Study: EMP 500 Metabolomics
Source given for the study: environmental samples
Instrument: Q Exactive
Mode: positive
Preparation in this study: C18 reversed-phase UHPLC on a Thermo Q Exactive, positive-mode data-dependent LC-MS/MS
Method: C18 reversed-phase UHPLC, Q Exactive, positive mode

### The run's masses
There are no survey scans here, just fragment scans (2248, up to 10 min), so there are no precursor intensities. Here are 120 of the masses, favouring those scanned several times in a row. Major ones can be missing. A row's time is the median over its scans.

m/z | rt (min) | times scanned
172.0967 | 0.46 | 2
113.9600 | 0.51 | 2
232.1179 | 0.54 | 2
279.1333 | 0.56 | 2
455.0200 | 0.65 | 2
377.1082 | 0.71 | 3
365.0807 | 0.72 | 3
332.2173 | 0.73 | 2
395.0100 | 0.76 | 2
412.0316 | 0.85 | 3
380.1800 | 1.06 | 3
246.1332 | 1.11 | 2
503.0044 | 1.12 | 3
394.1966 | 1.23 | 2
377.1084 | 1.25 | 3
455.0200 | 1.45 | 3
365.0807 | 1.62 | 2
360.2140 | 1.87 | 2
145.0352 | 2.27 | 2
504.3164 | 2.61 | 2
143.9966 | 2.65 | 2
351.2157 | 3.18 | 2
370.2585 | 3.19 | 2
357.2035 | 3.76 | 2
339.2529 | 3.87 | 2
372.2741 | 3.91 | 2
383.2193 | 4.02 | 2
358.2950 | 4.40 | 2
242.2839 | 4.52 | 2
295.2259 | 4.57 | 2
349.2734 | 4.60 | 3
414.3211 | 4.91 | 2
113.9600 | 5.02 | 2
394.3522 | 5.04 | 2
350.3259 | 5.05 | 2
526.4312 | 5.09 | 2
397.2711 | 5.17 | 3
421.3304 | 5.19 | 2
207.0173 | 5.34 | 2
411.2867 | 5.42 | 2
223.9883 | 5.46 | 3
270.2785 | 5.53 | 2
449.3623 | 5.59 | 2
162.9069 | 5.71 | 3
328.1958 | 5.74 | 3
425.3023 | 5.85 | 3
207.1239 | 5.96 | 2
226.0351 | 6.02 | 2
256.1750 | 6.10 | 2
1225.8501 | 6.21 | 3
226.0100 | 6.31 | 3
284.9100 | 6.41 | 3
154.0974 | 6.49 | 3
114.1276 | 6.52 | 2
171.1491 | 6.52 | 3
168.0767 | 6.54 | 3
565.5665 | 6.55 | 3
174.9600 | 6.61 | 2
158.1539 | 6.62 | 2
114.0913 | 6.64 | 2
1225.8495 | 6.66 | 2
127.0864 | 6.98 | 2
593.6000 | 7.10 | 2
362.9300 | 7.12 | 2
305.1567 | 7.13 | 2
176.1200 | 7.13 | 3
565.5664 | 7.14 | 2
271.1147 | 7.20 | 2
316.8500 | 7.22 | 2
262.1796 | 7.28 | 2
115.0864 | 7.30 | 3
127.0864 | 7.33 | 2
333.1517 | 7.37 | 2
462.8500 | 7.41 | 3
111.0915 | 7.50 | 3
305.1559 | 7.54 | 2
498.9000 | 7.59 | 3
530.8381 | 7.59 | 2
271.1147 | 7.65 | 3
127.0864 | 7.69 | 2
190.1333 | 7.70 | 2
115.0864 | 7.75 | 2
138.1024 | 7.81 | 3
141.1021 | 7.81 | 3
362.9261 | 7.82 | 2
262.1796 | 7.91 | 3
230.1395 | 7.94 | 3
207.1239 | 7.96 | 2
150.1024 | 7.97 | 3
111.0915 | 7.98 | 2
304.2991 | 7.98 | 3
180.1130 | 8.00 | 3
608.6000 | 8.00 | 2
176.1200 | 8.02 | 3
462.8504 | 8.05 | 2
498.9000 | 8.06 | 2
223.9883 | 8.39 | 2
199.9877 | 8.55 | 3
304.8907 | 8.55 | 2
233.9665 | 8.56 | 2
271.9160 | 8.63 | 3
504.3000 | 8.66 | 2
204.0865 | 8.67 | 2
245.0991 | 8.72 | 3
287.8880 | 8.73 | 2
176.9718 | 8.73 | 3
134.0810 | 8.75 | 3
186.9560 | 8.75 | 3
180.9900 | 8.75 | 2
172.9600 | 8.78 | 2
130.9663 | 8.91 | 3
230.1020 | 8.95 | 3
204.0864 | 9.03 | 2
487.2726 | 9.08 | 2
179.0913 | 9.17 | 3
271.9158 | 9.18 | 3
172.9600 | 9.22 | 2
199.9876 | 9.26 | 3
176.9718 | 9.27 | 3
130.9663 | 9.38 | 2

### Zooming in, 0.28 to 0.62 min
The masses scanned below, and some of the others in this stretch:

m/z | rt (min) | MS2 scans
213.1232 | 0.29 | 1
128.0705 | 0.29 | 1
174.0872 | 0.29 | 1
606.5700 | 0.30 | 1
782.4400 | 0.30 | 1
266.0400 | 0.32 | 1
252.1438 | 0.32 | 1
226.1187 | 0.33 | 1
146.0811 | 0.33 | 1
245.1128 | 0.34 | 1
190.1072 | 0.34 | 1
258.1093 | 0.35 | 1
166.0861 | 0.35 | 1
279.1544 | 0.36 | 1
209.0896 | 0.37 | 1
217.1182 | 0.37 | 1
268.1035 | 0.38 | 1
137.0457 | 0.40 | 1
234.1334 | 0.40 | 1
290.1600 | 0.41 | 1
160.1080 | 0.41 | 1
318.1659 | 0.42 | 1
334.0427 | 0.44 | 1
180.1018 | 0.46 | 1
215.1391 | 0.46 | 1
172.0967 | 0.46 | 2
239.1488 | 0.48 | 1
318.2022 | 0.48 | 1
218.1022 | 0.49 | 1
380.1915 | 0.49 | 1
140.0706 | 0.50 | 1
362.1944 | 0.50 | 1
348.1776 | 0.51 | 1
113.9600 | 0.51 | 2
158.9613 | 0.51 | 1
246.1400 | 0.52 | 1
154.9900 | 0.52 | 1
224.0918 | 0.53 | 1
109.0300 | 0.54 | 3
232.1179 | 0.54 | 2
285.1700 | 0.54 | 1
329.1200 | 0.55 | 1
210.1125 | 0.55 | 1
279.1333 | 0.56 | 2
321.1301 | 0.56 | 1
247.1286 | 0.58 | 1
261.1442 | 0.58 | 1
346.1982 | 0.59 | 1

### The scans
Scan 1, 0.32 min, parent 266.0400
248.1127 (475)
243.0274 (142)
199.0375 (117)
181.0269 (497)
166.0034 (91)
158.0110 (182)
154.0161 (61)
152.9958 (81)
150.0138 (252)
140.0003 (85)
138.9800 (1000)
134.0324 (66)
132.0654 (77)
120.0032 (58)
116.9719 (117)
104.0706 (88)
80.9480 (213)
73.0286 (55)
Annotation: By mass alone: 73.0286 C3H5O2+. No confident formula. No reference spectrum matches.

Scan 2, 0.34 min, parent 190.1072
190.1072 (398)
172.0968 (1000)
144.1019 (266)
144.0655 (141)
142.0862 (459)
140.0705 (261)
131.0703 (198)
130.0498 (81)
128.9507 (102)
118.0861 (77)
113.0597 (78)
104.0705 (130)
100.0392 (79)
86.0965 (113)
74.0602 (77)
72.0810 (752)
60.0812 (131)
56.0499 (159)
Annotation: The ion is C8H16NO4+. Confidence 1.00.
Fragment ions: m/z 190.1072 C8H16NO4+ (precursor); m/z 172.0968 C8H14NO3+ (loss of H2O); m/z 144.1019 C7H14NO2+ (loss of CH2O2); m/z 144.0655 C6H10NO3+ (loss of C2H6O); m/z 142.0862 C7H12NO2+ (loss of CH4O2); m/z 140.0705 C7H10NO2+; m/z 131.0703 C6H11O3+ (loss of C2H5NO); m/z 130.0498 C5H8NO3+ (loss of C3H8O); m/z 118.0861 C5H12NO2+ (loss of C3H4O2); m/z 113.0597 C6H9O2+ (loss of C2H7NO2); m/z 104.0705 C4H10NO2+ (loss of C4H6O2); m/z 100.0392 C4H6NO2+ (loss of C4H10O2); m/z 86.0965 C5H12N+; m/z 74.0602 C3H8NO+; m/z 72.0810 C4H10N+; m/z 60.0812 C3H10N+; m/z 56.0499 C3H6N+

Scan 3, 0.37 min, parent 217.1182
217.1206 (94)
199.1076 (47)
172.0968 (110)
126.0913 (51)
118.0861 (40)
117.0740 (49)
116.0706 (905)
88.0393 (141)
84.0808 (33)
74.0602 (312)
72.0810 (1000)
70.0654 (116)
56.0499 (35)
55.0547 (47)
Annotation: Likely formula C9H16N2O4 ([M+H]+, ion C9H17N2O4+). Confidence 0.98. Likely class: Carboxylic acids and derivatives.
Fragment ions: m/z 217.1206 C9H17N2O4+ (precursor); m/z 199.1076 C9H15N2O3+ (loss of H2O); m/z 172.0968 C8H14NO3+ (loss of CH3NO); m/z 126.0913 C7H12NO+ (loss of C2H5NO3); m/z 116.0706 C5H10NO2+; m/z 88.0393 C3H6NO2+; m/z 74.0602 C3H8NO+; m/z 72.0810 C4H10N+; m/z 70.0654 C4H8N+; m/z 55.0547 C4H7+

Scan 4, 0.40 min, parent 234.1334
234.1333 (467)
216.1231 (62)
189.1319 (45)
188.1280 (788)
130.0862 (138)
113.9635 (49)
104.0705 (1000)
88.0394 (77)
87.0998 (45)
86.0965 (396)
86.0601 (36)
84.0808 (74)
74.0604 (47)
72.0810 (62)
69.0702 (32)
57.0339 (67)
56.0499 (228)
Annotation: Likely formula C10H19NO5 ([M+H]+, ion C10H20NO5+). Confidence 0.94. Likely class: Carboxylic acids and derivatives.
Fragment ions: m/z 234.1333 C10H20NO5+ (precursor); m/z 216.1231 C10H18NO4+ (loss of H2O); m/z 188.1280 C9H18NO3+ (loss of CH2O2); m/z 130.0862 C6H12NO2+; m/z 104.0705 C4H10NO2+; m/z 88.0394 C3H6NO2+; m/z 86.0965 C5H12N+; m/z 84.0808 C5H10N+; m/z 74.0604 C3H8NO+; m/z 72.0810 C4H10N+; m/z 57.0339 C3H5O+; m/z 56.0499 C3H6N+
Ranked candidates for C10H19NO5 [M+H]+: CC(C)CC(NC(C(=O)O)C(C)O)C(=O)O: 48%; other: 52%

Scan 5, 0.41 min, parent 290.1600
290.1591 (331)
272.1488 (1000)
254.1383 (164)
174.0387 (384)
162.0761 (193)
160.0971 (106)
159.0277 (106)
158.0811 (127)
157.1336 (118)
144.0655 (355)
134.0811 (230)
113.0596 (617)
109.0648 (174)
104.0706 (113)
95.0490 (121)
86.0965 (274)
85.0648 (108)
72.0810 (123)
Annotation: Tentative composition C13H24NO6+. Confidence 0.57.
Fragment ions: m/z 290.1591 C13H24NO6+ (precursor); m/z 272.1488 C13H22NO5+ (loss of H2O); m/z 254.1383 C13H20NO4+ (loss of 2 H2O); m/z 162.0761 C6H12NO4+; m/z 160.0971 C7H14NO3+; m/z 158.0811 C7H12NO3+; m/z 144.0655 C6H10NO3+; m/z 134.0811 C5H12NO3+; m/z 113.0596 C6H9O2+; m/z 109.0648 C7H9O+; m/z 104.0706 C4H10NO2+; m/z 95.0490 C6H7O+; m/z 86.0965 C5H12N+; m/z 85.0648 C5H9O+; m/z 72.0810 C4H10N+

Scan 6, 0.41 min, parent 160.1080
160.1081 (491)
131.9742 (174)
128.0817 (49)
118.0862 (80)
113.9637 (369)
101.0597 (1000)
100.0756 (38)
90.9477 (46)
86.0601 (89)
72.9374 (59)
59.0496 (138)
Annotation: Likely formula C6H13N3O2 ([M+H]+, ion C6H14N3O2+). Confidence 1.00. Likely class: Carboxylic acids and derivatives.
Fragment ions: m/z 160.1081 C6H14N3O2+ (precursor); m/z 128.0817 C5H10N3O+ (loss of CH4O); m/z 118.0862 C5H12NO2+ (loss of CH2N2); m/z 101.0597 C5H9O2+ (loss of CH5N3); m/z 86.0601 C4H8NO+ (loss of C2H6N2O); m/z 59.0496 C3H7O+
Ranked candidates for C6H13N3O2 [M+H]+: Guanidinobutyric acid methyl ester, COC(=O)CCCNC(=N)N: 36%; other: 64%

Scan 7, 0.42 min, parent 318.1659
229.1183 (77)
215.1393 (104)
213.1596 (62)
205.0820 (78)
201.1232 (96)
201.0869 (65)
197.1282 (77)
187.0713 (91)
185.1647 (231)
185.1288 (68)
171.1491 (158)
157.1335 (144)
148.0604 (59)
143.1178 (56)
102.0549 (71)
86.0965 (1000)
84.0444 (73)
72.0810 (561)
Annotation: Likely formula C13H23N3O6 ([M+H]+, ion C13H24N3O6+). Confidence 0.97.
Fragment ions: m/z 229.1183 C10H17N2O4+ (loss of C3H7NO2); m/z 215.1393 C10H19N2O3+; m/z 213.1596 C11H21N2O2+; m/z 205.0820 C7H13N2O5+; m/z 201.1232 C9H17N2O3+; m/z 201.0869 C8H13N2O4+; m/z 197.1282 C10H17N2O2+; m/z 187.0713 C7H11N2O4+; m/z 185.1647 C10H21N2O+; m/z 185.1288 C9H17N2O2+; m/z 171.1491 C9H19N2O+; m/z 157.1335 C8H17N2O+; m/z 148.0604 C5H10NO4+; m/z 143.1178 C7H15N2O+; m/z 102.0549 C4H8NO2+; m/z 86.0965 C5H12N+; m/z 84.0444 C4H6NO+; m/z 72.0810 C4H10N+
Ranked candidates for C13H23N3O6 [M+H]+: Ala-Val-Glu, CC(N)C(=O)NC(C(=O)NC(CCC(=O)O)C(=O)O)C(C)C: 9%; Val-Ala-Glu, CC(NC(=O)C(N)C(C)C)C(=O)NC(CCC(=O)O)C(=O)O: 7%; Gly-Ile-Glu, CCC(C)C(NC(=O)CN)C(=O)NC(CCC(=O)O)C(=O)O: 3%; other: 81%

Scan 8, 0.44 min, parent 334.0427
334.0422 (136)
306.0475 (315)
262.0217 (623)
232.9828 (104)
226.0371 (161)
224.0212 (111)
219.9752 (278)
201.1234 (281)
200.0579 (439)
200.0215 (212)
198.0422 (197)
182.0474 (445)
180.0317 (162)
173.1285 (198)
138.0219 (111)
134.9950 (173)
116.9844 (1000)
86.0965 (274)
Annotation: Losses from the precursor: CO to 306.0475. Candidate ion formulas, none certain: C10H13N3O8P+ 0.72; C11H13ClN3O7+ 0.15. If right, neutral C10H12N3O8P, [M+H]+. If C10H13N3O8P+: peaks explained: 306.0475 C9H13N3O7P+, 262.0217 C7H9N3O6P+, 226.0371 C8H9N3O3P+, 224.0212 C8H7N3O3P+, 219.9752 C4H3N3O6P+, 200.0215 C6H7N3O3P+, 134.9950 C2H4N2O3P+. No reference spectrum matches.

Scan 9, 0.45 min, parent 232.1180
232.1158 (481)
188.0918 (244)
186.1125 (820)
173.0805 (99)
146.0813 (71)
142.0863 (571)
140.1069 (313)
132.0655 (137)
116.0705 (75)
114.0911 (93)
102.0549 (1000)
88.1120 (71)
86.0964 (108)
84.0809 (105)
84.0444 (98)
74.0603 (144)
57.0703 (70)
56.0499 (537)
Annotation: Likely formula C10H17NO5 ([M+H]+, ion C10H18NO5+). Confidence 0.94. Likely class: Carboxylic acids and derivatives.
Fragment ions: m/z 232.1158 C10H18NO5+ (precursor); m/z 188.0918 C8H14NO4+ (loss of C2H4O); m/z 186.1125 C9H16NO3+ (loss of CH2O2); m/z 173.0805 C8H13O4+ (loss of C2H5NO); m/z 146.0813 C6H12NO3+ (loss of C4H6O2); m/z 142.0863 C7H12NO2+ (loss of C3H6O3); m/z 140.1069 C8H14NO+ (loss of C2H4O4); m/z 132.0655 C5H10NO3+; m/z 116.0705 C5H10NO2+; m/z 114.0911 C6H12NO+; m/z 102.0549 C4H8NO2+; m/z 88.1120 C5H14N+; m/z 86.0964 C5H12N+; m/z 84.0809 C5H10N+; m/z 84.0444 C4H6NO+; m/z 74.0603 C3H8NO+; m/z 57.0703 C4H9+; m/z 56.0499 C3H6N+

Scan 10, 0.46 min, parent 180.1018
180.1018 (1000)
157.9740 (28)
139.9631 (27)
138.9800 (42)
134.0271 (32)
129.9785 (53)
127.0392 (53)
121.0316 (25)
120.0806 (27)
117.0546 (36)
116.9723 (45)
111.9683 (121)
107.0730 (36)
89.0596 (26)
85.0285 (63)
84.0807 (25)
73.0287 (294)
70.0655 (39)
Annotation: The ion is C10H14NO2+. Confidence 0.91.
Fragment ions: m/z 180.1018 C10H14NO2+ (precursor); m/z 120.0806 C8H10N+ (loss of C2H4O2); m/z 107.0730 C7H9N+•; m/z 85.0285 C4H5O2+ (loss of C6H9N); m/z 84.0807 C5H10N+ (loss of C5H4O2); m/z 73.0287 C3H5O2+; m/z 70.0655 C4H8N+

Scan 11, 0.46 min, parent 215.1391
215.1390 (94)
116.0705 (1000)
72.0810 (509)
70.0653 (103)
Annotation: Neutral formula C10H18N2O3 ([M+H]+); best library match Valylproline, SMILES C(C)(C)C(N)C(=O)N1CCCC1C(=O)O.
Fragment ions: m/z 215.1390 C10H19N2O3+ (precursor); m/z 116.0705 C5H10NO2+ (loss of C5H9NO); m/z 72.0810 C4H10N+ valine immonium; m/z 70.0653 C4H8N+ pyrrolinium (proline/pyrrolidine immonium)

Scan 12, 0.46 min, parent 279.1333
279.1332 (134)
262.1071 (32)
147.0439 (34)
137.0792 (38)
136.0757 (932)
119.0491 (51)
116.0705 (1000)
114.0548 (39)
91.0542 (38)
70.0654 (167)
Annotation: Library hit: tyrosyl-proline; C14H18N2O4; [M+H]+; NC(Cc1ccc(O)cc1)C(=O)N1CCCC1C(=O)O. Class: Organic acids and derivatives / Carboxylic acids and derivatives.
Fragment ions: m/z 279.1332 C14H19N2O4+ (precursor); m/z 262.1071 C14H16NO4+ (loss of NH3); m/z 147.0439 C9H7O2+; m/z 136.0757 C8H10NO+ tyrosine immonium; m/z 119.0491 C8H7O+; m/z 116.0705 C5H10NO2+; m/z 114.0548 C5H8NO2+; m/z 91.0542 C7H7+ benzyl/tropylium; m/z 70.0654 C4H8N+ pyrrolinium (proline/pyrrolidine immonium)

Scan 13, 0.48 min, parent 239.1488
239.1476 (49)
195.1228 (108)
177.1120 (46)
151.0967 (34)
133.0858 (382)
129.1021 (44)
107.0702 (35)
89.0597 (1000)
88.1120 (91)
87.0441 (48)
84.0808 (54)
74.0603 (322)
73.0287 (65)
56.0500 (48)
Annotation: [M+H]+ of C10H22O6; best candidate, uncertain: pentaethylene glycol, OCCOCCOCCOCCOCCO. Confidence 0.68.
Fragment ions: m/z 239.1476 C10H23O6+ (precursor); m/z 195.1228 C8H19O5+ (loss of C2H4O); m/z 177.1120 C8H17O4+ (loss of C2H6O2); m/z 133.0858 C6H13O3+; m/z 89.0597 C4H9O2+; m/z 87.0441 C4H7O2+; m/z 73.0287 C3H5O2+
Ranked candidates for C10H22O6 [M+H]+: pentaethylene glycol, OCCOCCOCCOCCOCCO: 68%; 2-[2-[1-[2-(2-hydroxyethoxy)ethoxy]ethoxy]ethoxy]ethanol, CC(OCCOCCO)OCCOCCO: 4%; 4-[2-[2-(2-hydroxyethoxy)ethoxy]ethoxy]butane-1,3-diol, OCCOCCOCCOCC(O)CCO: 3%; other: 25%

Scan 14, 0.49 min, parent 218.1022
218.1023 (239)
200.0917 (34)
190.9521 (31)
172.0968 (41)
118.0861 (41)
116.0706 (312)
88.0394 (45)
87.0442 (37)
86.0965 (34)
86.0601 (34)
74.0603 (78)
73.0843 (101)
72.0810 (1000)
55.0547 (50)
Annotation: Likely formula C9H15NO5 ([M+H]+, ion C9H16NO5+). Confidence 0.98. Likely class: Carboxylic acids and derivatives.
Fragment ions: m/z 218.1023 C9H16NO5+ (precursor); m/z 172.0968 C8H14NO3+ (loss of CH2O2); m/z 118.0861 C5H12NO2+; m/z 116.0706 C5H10NO2+; m/z 88.0394 C3H6NO2+; m/z 74.0603 C3H8NO+; m/z 72.0810 C4H10N+; m/z 55.0547 C4H7+

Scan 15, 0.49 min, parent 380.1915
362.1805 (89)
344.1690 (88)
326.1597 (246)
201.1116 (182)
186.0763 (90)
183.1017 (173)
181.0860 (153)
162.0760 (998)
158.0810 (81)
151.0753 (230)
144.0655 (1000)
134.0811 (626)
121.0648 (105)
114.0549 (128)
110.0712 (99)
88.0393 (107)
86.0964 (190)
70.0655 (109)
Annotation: Precursor ion composition C16H30NO9+; no structure assigned.
Fragment ions: m/z 362.1805 C16H28NO8+ (loss of H2O); m/z 344.1690 C16H26NO7+ (loss of 2 H2O); m/z 326.1597 C16H24NO6+ (loss of 3 H2O); m/z 201.1116 C10H17O4+; m/z 186.0763 C8H12NO4+; m/z 183.1017 C10H15O3+; m/z 181.0860 C10H13O3+; m/z 162.0760 C6H12NO4+; m/z 158.0810 C7H12NO3+; m/z 151.0753 C9H11O2+; m/z 144.0655 C6H10NO3+; m/z 134.0811 C5H12NO3+; m/z 121.0648 C8H9O+; m/z 114.0549 C5H8NO2+; m/z 88.0393 C3H6NO2+; m/z 86.0964 C5H12N+; m/z 70.0655 C4H8N+

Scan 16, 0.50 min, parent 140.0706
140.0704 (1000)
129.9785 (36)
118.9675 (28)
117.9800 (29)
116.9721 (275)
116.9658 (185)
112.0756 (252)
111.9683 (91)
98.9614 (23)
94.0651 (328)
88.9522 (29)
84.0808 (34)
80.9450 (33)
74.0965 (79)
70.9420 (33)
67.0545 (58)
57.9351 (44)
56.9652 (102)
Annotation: The ion is C7H10NO2+. A better scan would help confirm this.

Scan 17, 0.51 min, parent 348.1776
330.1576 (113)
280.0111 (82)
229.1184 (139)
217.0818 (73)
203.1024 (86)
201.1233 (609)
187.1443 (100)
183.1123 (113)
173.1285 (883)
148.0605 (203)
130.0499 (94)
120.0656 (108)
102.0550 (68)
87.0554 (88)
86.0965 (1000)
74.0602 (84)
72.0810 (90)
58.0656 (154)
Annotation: Likely formula C14H25N3O7 ([M+H]+, ion C14H26N3O7+). Confidence 0.98. Likely class: Polypeptides.
Fragment ions: m/z 229.1184 C10H17N2O4+; m/z 217.0818 C8H13N2O5+; m/z 203.1024 C8H15N2O4+; m/z 201.1233 C9H17N2O3+; m/z 187.1443 C9H19N2O2+; m/z 183.1123 C9H15N2O2+; m/z 173.1285 C8H17N2O2+; m/z 148.0605 C5H10NO4+; m/z 130.0499 C5H8NO3+; m/z 120.0656 C4H10NO3+; m/z 102.0550 C4H8NO2+; m/z 87.0554 C3H7N2O+; m/z 86.0965 C5H12N+; m/z 74.0602 C3H8NO+; m/z 72.0810 C4H10N+; m/z 58.0656 C3H8N+
Ranked candidates for C14H25N3O7 [M+H]+: Leu-Ser-Glu, CC(C)CC(N)C(=O)NC(CO)C(=O)NC(CCC(=O)O)C(=O)O: 17%; other: 83%

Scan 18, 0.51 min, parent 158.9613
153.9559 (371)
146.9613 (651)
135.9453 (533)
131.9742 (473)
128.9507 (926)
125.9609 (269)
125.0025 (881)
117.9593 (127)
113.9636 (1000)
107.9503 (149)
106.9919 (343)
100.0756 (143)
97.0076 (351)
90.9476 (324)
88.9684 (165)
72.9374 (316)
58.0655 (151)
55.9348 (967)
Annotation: Reads as salt cluster ion. Confidence 0.80.

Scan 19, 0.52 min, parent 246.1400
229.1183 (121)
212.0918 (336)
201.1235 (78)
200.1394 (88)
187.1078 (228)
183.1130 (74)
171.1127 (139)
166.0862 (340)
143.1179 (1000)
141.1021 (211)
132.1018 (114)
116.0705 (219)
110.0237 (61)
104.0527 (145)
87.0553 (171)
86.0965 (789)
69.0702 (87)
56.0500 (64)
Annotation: By mass alone: 87.0553 C3H7N2O+. No confident formula. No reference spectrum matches.

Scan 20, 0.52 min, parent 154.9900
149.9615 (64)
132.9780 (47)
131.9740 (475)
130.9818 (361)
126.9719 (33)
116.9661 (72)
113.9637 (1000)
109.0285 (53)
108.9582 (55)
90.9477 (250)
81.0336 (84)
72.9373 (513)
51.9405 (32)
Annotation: Reads as inorganic or metal-containing ion. Confidence 0.80.

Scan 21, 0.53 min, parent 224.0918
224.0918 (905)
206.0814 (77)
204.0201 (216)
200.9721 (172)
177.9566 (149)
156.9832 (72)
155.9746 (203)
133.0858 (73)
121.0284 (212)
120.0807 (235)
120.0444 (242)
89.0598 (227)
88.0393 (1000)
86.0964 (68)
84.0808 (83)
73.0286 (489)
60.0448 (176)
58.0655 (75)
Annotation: Tentative composition C11H14NO4+. Confidence 0.78.
Fragment ions: m/z 224.0918 C11H14NO4+ (precursor); m/z 206.0814 C11H12NO3+ (loss of H2O); m/z 121.0284 C7H5O2+; m/z 120.0807 C8H10N+; m/z 120.0444 C7H6NO+; m/z 89.0598 C4H9O2+; m/z 88.0393 C3H6NO2+; m/z 84.0808 C5H10N+; m/z 73.0286 C3H5O2+; m/z 60.0448 C2H6NO+; m/z 58.0655 C3H8N+

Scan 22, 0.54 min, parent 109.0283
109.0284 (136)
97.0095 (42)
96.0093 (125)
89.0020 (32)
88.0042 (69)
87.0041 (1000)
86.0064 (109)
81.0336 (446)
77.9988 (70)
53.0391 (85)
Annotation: The ion is C6H5O2+. Much of the strong signal is not assigned to this ion.

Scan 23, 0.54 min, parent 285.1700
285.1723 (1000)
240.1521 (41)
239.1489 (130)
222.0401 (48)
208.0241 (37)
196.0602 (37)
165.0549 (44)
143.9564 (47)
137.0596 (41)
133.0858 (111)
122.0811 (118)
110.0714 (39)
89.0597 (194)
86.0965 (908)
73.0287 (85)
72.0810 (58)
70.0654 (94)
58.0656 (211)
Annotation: By mass alone: 122.0811 C4H12NO3+, 89.0597 C4H9O2+, 86.0965 C5H12N+, 73.0287 C3H5O2+, 72.0810 C4H10N+, 70.0654 C4H8N+, 58.0656 C3H8N+. Often a marker: 89.0597 (polyethylene glycol unit), 86.0965 (leucine or isoleucine immonium); isomers are possible. No confident formula. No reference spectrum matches.

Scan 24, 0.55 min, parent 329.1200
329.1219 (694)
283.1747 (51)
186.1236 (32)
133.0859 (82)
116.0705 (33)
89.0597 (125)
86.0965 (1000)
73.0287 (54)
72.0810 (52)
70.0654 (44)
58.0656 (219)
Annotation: By mass alone: 89.0597 C4H9O2+, 86.0965 C5H12N+, 73.0287 C3H5O2+, 72.0810 C4H10N+, 58.0656 C3H8N+. Often a marker: 86.0965 (leucine or isoleucine immonium); isomers are possible. No confident formula. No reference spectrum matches.

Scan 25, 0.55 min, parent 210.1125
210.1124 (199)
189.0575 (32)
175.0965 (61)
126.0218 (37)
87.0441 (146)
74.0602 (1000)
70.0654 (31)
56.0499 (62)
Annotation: Tentative composition C11H16NO3+. Confidence 0.65.
Fragment ions: m/z 210.1124 C11H16NO3+ (precursor); m/z 87.0441 C4H7O2+; m/z 74.0602 C3H8NO+; m/z 56.0499 C3H6N+

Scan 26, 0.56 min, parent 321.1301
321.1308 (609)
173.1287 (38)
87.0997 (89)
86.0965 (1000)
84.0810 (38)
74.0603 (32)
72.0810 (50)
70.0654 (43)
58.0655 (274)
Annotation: By mass alone: 86.0965 C5H12N+, 58.0655 C3H8N+. Often a marker: 86.0965 (leucine or isoleucine immonium); isomers are possible. No confident formula. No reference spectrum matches.

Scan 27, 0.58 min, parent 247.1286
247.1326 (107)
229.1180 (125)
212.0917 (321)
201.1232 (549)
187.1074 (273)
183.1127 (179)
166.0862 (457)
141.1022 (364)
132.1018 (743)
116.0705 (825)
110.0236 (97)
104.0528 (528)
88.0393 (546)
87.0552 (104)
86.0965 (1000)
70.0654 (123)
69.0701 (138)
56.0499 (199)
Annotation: Tentatively Asp-Ile, CCC(C)C(NC(=O)C(N)CC(=O)O)C(=O)O or a related isomer (C10H18N2O5, [M+H]+). Confidence 0.63.
Fragment ions: m/z 229.1180 C10H17N2O4+ (loss of H2O); m/z 212.0917 C10H14NO4+ (loss of H2O + NH3); m/z 201.1232 C9H17N2O3+ (loss of CH2O2); m/z 187.1074 C8H15N2O3+ (loss of C2H4O2); m/z 183.1127 C9H15N2O2+ (loss of CH2O2 + H2O); m/z 166.0862 C9H12NO2+; m/z 141.1022 C7H13N2O+; m/z 132.1018 C6H14NO2+; m/z 116.0705 C5H10NO2+; m/z 110.0236 C5H4NO2+; m/z 88.0393 C3H6NO2+; m/z 87.0552 C3H7N2O+; m/z 86.0965 C5H12N+; m/z 70.0654 C4H8N+; m/z 69.0701 C5H9+; m/z 56.0499 C3H6N+

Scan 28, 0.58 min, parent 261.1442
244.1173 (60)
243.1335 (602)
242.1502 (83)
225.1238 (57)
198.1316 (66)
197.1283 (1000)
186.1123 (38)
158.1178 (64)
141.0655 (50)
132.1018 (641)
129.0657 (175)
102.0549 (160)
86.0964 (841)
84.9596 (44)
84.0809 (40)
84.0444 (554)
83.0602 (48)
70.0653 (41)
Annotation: Likely formula C11H20N2O5 ([M+H]+, ion C11H21N2O5+). Confidence 0.98.
Fragment ions: m/z 244.1173 C11H18NO5+ (loss of NH3); m/z 243.1335 C11H19N2O4+ (loss of H2O); m/z 225.1238 C11H17N2O3+ (loss of 2 H2O); m/z 197.1283 C10H17N2O2+ (loss of CH2O2 + H2O); m/z 158.1178 C8H16NO2+; m/z 141.0655 C6H9N2O2+; m/z 132.1018 C6H14NO2+; m/z 129.0657 C5H9N2O2+; m/z 102.0549 C4H8NO2+; m/z 86.0964 C5H12N+; m/z 84.0809 C5H10N+; m/z 84.0444 C4H6NO+; m/z 83.0602 C4H7N2+; m/z 70.0653 C4H8N+
Ranked candidates for C11H20N2O5 [M+H]+: glutamylisoleucine, CCC(C)C(NC(=O)C(N)CCC(=O)O)C(=O)O: 43%; Glu-Leu, CC(C)CC(NC(=O)C(N)CCC(=O)O)C(=O)O: 3%; gamma-Glu-Ile, CCC(C)C(NC(=O)CCC(N)C(=O)O)C(=O)O: 3%; other: 51%

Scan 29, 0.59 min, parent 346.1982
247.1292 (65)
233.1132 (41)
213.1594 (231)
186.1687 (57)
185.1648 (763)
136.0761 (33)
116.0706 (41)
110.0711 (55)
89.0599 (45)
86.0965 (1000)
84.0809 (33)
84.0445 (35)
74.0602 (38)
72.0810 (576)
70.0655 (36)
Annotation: Likely formula C15H27N3O6 ([M+H]+, ion C15H28N3O6+). Confidence 0.98. Likely class: Polypeptides.
Fragment ions: m/z 247.1292 C10H19N2O5+ (loss of C5H9NO); m/z 233.1132 C9H17N2O5+; m/z 213.1594 C11H21N2O2+; m/z 185.1648 C10H21N2O+; m/z 116.0706 C5H10NO2+; m/z 110.0711 C5H8N3+; m/z 89.0599 C4H9O2+; m/z 86.0965 C5H12N+; m/z 72.0810 C4H10N+
Ranked candidates for C15H27N3O6 [M+H]+: Val-Leu-Asp, CC(C)CC(NC(=O)C(N)C(C)C)C(=O)NC(CC(=O)O)C(=O)O: 11%; Val-Ile-Asp, CCC(C)C(NC(=O)C(N)C(C)C)C(=O)NC(CC(=O)O)C(=O)O: 5%; Leu-Val-Asp, CC(C)CC(N)C(=O)NC(C(=O)NC(CC(=O)O)C(=O)O)C(C)C: 3%; other: 81%

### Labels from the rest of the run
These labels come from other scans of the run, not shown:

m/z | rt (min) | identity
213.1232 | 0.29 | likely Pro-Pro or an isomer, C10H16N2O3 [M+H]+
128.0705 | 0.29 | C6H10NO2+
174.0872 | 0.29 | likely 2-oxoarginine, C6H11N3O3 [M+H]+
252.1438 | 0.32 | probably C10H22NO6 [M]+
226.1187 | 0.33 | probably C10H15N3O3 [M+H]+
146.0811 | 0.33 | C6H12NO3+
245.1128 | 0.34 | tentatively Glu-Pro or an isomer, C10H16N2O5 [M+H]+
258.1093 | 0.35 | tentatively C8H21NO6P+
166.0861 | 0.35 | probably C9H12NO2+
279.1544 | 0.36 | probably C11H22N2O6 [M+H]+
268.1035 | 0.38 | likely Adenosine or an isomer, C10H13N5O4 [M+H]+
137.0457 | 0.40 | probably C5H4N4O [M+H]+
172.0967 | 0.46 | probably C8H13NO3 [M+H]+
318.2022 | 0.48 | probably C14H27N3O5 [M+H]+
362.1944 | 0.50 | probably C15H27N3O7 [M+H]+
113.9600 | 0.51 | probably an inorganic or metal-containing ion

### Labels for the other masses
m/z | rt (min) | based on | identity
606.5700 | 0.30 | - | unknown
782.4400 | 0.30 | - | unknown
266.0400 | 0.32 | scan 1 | unknown
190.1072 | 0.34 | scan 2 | C8H16NO4+
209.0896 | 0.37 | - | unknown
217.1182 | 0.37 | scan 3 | probably C9H16N2O4 [M+H]+
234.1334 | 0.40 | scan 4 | probably C10H19NO5 [M+H]+
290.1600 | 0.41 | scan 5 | tentatively C13H24NO6+
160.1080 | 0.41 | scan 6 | probably C6H13N3O2 [M+H]+
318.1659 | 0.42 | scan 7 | probably C13H23N3O6 [M+H]+
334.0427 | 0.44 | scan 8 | unknown
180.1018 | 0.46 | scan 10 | C10H14NO2+
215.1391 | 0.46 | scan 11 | putatively Valylproline, C10H18N2O3 [M+H]+
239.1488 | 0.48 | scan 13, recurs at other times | tentatively pentaethylene glycol, C10H22O6 [M+H]+, usually a lab contaminant (perhaps background, or a peak's tail)
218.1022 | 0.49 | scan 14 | probably C9H15NO5 [M+H]+
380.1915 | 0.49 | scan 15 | C16H30NO9+
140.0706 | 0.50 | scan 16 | probably C7H10NO2+
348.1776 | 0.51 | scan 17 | probably C14H25N3O7 [M+H]+
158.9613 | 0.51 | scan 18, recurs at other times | probably a salt cluster ion (perhaps background, or a peak's tail)
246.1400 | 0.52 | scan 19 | unknown
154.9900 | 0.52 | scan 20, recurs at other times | probably an inorganic or metal-containing ion (perhaps background, or a peak's tail)
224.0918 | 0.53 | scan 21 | tentatively C11H14NO4+
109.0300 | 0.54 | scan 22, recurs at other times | probably C6H5O2+ (the spectrum may be mixed) (perhaps background, or a peak's tail)
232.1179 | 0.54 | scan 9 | probably C10H17NO5 [M+H]+
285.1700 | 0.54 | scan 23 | unknown
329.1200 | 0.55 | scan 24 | unknown
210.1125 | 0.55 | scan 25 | tentatively C11H16NO3+
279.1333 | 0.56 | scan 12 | putatively tyrosyl-proline, C14H18N2O4 [M+H]+
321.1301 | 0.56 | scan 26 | unknown
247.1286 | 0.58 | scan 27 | tentatively Asp-Ile or an isomer, C10H18N2O5 [M+H]+
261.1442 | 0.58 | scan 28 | probably C11H20N2O5 [M+H]+
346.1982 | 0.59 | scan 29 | probably C15H27N3O6 [M+H]+